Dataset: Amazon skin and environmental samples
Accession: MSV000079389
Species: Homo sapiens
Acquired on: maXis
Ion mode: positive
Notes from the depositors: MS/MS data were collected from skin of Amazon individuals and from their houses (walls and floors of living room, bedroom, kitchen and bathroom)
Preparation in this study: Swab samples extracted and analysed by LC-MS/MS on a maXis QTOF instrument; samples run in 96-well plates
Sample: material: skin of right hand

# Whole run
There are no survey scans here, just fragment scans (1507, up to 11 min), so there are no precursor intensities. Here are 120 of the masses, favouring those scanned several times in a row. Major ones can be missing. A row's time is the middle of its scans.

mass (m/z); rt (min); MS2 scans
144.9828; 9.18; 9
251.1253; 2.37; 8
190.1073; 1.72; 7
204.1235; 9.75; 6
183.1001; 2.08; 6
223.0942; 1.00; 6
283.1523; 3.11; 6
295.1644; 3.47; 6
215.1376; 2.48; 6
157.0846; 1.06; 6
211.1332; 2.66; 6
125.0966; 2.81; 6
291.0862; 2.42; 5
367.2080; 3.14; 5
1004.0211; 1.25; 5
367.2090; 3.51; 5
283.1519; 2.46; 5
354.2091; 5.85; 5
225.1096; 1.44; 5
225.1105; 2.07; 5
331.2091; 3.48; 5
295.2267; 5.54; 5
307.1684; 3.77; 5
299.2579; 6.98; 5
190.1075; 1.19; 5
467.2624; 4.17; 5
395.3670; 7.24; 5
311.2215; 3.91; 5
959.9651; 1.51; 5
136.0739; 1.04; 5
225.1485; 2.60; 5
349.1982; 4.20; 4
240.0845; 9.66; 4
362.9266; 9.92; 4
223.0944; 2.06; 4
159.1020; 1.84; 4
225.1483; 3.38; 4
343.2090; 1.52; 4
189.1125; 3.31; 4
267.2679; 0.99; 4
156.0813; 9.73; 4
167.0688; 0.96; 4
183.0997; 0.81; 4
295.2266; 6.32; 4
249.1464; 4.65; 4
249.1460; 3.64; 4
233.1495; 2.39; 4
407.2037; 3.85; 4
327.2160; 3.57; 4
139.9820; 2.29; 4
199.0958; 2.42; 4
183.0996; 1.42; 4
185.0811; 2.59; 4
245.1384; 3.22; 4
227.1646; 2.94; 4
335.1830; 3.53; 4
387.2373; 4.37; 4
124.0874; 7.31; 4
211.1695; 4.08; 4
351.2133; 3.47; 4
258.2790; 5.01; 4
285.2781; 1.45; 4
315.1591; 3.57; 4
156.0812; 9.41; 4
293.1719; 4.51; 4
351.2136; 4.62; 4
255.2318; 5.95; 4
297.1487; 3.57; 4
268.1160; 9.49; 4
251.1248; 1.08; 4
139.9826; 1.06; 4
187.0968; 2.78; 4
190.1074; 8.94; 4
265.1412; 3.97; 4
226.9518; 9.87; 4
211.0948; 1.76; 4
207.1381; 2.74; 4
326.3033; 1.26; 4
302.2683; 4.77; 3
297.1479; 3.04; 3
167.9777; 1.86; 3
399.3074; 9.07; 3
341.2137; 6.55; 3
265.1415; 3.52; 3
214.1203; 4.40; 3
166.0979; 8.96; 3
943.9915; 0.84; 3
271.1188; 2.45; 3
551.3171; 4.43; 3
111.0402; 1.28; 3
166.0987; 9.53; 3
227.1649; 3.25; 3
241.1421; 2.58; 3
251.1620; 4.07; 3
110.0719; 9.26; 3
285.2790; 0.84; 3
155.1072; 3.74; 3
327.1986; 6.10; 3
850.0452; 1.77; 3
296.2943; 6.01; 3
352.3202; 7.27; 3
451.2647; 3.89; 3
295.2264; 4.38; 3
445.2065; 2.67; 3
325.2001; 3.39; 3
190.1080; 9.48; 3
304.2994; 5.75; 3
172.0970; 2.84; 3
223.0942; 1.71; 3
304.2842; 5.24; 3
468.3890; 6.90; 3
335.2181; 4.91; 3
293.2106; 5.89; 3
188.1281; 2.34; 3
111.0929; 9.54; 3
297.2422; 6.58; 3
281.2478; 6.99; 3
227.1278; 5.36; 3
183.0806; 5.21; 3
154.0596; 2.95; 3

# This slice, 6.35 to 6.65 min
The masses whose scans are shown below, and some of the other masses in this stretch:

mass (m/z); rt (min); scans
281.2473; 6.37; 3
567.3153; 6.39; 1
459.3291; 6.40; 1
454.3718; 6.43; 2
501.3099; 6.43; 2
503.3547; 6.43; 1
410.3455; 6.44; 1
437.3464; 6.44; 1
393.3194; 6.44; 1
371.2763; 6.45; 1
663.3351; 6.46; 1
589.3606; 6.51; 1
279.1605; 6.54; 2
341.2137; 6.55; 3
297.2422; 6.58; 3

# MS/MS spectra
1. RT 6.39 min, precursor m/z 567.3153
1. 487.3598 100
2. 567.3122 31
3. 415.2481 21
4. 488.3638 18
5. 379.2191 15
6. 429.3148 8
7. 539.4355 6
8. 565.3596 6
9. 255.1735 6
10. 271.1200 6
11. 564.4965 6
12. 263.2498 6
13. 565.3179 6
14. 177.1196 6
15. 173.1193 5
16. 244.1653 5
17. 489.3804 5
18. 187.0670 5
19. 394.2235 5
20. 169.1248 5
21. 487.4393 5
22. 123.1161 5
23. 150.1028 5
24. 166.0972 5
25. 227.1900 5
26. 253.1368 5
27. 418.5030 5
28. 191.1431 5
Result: Best ion formula, uncertain: C28H48NaO10+. This ion alone may not settle the call. Some main peaks are unassigned, so the spectrum may be mixed.

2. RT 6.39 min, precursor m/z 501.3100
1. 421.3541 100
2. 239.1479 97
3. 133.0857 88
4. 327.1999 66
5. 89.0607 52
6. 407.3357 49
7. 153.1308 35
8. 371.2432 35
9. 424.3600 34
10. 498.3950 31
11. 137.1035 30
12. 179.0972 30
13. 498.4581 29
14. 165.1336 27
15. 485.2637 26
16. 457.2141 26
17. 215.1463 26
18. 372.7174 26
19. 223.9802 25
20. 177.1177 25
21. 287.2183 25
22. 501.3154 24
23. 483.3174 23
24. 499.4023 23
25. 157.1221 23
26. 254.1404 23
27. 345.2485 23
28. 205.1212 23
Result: Best ion formula, uncertain: C23H49O9S+. A better scan would help confirm this.

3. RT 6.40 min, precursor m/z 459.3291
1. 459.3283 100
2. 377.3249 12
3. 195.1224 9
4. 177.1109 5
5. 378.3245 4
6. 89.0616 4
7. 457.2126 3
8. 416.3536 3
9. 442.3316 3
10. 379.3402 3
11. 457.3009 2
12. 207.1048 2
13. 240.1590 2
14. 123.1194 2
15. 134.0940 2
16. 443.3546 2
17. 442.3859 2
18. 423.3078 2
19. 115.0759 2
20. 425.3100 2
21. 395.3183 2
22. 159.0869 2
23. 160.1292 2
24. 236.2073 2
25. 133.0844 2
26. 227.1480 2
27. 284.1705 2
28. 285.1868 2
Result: Best ion formula, uncertain: C23H48NaO7+. This ion alone may not settle the call.

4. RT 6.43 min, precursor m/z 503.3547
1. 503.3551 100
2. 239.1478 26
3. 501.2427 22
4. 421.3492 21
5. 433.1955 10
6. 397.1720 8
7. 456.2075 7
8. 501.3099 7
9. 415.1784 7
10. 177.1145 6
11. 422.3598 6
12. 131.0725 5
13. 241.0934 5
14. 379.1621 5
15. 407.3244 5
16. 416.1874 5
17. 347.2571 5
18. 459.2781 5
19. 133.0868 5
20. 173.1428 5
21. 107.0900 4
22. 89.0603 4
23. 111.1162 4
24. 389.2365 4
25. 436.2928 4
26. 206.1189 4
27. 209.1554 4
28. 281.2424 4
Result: Best ion formula, uncertain: C25H52NaO8+. This ion alone may not settle the call.

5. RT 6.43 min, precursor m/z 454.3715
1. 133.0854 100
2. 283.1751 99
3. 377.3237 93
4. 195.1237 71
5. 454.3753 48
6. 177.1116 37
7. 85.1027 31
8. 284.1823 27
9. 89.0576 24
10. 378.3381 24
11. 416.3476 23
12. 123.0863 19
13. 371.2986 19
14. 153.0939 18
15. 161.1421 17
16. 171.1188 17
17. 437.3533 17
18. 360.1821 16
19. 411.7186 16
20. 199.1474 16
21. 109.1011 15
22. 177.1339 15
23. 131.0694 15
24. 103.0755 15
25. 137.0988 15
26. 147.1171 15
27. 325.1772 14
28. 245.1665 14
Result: Best ion formula, uncertain: C23H52NO7+. A better scan would help confirm this.
Peaks: 103.0755 = C5H11O2+; 109.1011 = C8H13+; 131.0694 = C6H11O3+; 133.0854 = C6H13O3+; 147.1171 = C11H15+; 177.1116 = C8H17O4+; 195.1237 = C8H19O5+; 199.1474 = C15H19+; 283.1751 = C12H27O7+; 377.3237 = C21H45O5+; 454.3753 = precursor

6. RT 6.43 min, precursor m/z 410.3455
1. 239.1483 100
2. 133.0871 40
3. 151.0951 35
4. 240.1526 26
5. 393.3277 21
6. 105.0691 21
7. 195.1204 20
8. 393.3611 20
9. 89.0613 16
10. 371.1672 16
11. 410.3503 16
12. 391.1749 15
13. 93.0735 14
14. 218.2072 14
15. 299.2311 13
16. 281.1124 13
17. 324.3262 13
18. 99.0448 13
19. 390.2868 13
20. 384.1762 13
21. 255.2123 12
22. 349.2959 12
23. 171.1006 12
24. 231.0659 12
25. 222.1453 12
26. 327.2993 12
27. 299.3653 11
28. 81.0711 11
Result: Best ion formula, uncertain: C21H48NO6+. A better scan would help confirm this.

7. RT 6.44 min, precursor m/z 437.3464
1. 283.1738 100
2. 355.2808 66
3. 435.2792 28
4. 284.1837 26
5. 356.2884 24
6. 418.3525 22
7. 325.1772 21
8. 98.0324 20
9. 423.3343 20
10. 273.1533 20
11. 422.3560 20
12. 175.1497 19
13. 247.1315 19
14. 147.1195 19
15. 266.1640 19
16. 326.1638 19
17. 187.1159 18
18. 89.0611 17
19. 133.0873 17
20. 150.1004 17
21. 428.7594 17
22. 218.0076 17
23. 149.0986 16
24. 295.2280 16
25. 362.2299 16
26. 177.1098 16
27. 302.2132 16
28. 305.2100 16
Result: Best ion formula, uncertain: C23H49O7+. A better scan would help confirm this. Some main peaks are unassigned, so the spectrum may be mixed.

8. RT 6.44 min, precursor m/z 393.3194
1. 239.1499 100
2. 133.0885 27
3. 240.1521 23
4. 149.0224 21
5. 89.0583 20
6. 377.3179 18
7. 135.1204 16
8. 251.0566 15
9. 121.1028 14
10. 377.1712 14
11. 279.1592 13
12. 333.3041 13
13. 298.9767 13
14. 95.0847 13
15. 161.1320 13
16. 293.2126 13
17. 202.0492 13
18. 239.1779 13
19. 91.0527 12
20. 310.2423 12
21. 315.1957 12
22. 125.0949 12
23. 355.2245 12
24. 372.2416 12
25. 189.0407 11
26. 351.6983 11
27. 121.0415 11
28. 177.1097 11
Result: The ion is C21H45O6+. A better scan would help confirm this.

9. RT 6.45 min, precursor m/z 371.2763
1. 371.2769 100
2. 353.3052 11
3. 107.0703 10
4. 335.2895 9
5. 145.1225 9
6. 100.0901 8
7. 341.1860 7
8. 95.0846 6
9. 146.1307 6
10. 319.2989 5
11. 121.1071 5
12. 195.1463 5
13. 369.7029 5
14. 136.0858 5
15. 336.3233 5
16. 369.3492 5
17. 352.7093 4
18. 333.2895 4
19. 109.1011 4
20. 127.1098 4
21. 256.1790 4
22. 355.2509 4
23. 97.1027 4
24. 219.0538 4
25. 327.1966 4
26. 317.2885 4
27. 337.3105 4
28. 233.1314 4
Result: Best ion formula, uncertain: C19H40NaO5+. This ion alone may not settle the call.

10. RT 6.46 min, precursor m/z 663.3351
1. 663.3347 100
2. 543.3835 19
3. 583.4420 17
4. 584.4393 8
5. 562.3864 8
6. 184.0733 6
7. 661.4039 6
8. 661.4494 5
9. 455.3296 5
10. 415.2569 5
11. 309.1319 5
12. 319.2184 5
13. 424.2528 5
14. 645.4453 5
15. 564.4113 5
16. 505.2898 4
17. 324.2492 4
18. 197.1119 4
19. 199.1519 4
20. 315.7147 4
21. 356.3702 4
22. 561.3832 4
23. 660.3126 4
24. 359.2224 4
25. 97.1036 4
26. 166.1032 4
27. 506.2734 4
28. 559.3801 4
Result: Unknown.

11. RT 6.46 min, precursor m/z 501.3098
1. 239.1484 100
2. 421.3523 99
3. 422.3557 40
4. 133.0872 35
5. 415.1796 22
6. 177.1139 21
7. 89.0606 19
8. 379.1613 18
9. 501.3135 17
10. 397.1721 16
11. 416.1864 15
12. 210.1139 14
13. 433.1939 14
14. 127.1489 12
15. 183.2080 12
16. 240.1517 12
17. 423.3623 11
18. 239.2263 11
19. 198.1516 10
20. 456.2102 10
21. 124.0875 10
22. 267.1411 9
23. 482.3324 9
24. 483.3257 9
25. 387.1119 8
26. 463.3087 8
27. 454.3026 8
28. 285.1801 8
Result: The ion is C23H49O9S+. A better scan would help confirm this.

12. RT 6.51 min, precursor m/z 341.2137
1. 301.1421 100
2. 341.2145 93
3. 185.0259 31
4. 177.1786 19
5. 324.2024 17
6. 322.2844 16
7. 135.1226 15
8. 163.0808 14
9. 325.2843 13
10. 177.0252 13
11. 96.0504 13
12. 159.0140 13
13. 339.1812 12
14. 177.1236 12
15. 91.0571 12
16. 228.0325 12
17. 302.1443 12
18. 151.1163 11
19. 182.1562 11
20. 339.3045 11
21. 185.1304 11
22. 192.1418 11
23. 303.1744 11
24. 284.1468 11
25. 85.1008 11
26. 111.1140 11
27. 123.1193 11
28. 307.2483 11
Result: Fragments with one fitting formula: 85.1008 C6H13+.

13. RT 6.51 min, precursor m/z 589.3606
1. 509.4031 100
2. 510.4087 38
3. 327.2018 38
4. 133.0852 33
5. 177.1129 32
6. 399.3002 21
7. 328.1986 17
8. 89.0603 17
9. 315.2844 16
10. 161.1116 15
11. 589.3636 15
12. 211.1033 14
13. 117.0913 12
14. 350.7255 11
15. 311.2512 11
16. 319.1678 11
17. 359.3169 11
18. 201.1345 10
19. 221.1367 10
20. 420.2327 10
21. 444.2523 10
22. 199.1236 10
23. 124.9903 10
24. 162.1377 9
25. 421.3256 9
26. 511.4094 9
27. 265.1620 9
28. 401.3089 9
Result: Losses from the precursor: SO3 to 509.4031. Fragments with one fitting formula: 117.0913 C6H13O2+, 89.0603 C4H9O2+. Possible markers: 89.0603 (polyethylene glycol unit).

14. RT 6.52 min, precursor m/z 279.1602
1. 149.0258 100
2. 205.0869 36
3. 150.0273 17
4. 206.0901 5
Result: The ion is C16H23O4+. A better scan would help confirm this. Some main peaks are unassigned, so the spectrum may be mixed.

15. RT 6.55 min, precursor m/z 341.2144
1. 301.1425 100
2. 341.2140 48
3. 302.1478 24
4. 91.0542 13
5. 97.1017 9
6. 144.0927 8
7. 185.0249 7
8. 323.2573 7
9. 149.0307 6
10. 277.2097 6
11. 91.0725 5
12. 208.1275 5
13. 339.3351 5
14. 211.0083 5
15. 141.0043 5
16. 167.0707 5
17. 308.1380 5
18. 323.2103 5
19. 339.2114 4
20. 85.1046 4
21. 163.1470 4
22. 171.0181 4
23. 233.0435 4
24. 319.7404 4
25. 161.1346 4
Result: Fragments with one fitting formula: 97.1017 C7H13+, 91.0542 C7H7+.

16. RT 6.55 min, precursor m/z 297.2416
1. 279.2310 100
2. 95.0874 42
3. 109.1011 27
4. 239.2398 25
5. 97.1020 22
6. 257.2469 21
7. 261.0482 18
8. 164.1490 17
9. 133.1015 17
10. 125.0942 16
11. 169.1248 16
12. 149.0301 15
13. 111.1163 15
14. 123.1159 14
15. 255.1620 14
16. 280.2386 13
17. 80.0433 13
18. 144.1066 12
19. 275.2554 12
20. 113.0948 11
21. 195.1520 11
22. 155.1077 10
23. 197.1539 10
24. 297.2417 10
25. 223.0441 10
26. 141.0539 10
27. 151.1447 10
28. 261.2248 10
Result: Best ion formula, uncertain: C18H33O3+.
Peaks: 97.1020 = C7H13+; 109.1011 = C8H13+; 111.1163 = C8H15+; 123.1159 = C9H15+; 133.1015 = C10H13+; 141.0539 = C7H9O3+; 155.1077 = C9H15O2+; 197.1539 = C12H21O2+; 279.2310 = C18H31O2+; 297.2417 = precursor

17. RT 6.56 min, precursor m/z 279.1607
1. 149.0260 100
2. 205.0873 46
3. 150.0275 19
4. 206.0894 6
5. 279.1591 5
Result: The ion is C16H23O4+. A better scan would help confirm this. Some main peaks are unassigned, so the spectrum may be mixed.

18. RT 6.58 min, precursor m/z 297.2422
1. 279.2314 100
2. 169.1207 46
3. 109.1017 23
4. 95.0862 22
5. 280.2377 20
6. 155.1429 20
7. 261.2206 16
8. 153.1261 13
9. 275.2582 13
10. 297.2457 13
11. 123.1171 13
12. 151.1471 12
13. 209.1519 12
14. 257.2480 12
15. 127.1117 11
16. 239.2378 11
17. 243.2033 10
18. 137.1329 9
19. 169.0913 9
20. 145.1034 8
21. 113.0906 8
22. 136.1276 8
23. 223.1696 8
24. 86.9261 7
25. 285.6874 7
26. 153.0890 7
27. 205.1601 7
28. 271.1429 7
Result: The ion is C18H33O3+.
Peaks: 95.0862 = C7H11+; 109.1017 = C8H13+; 123.1171 = C9H15+; 127.1117 = C8H15O+; 137.1329 = C10H17+; 151.1471 = C11H19+; 155.1429 = C10H19O+; 223.1696 = C14H23O2+; 239.2378 = C16H31O+; 261.2206 = C18H29O+; 279.2314 = C18H31O2+; 297.2457 = precursor

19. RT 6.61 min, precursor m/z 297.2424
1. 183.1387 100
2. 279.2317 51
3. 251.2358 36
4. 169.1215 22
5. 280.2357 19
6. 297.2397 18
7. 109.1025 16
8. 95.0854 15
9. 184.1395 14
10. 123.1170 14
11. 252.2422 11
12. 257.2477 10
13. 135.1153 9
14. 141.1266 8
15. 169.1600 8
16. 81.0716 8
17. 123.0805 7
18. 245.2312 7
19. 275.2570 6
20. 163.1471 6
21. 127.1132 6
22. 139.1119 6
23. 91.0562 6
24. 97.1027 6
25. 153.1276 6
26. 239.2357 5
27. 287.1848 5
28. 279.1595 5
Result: The ion is C18H33O3+.
Peaks: 95.0854 = C7H11+; 123.0805 = C8H11O+; 123.1170 = C9H15+; 139.1119 = C9H15O+; 141.1266 = C9H17O+; 153.1276 = C10H17O+; 163.1471 = C12H19+; 169.1215 = C10H17O2+; 183.1387 = C11H19O2+; 239.2357 = C16H31O+; 251.2358 = C17H31O+; 279.2317 = C18H31O2+; 297.2397 = precursor

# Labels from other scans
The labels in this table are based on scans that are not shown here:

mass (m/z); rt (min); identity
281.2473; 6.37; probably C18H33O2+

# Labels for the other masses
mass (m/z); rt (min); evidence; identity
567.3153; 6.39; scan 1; tentatively C28H48NaO10+ (the spectrum may be mixed)
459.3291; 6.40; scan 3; tentatively C23H48NaO7+
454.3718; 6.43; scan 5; tentatively C23H52NO7+
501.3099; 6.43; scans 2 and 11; tentatively C23H49O9S+
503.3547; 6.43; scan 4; tentatively C25H52NaO8+
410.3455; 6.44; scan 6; tentatively C21H48NO6+
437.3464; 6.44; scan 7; tentatively C23H49O7+ (the spectrum may be mixed)
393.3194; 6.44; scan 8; probably C21H45O6+
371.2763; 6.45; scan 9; tentatively C19H40NaO5+
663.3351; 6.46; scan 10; unknown
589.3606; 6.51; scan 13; unknown
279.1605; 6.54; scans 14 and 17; probably C16H23O4+ (the spectrum may be mixed)
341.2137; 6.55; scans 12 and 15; unknown
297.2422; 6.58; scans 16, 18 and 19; tentatively C18H33O3+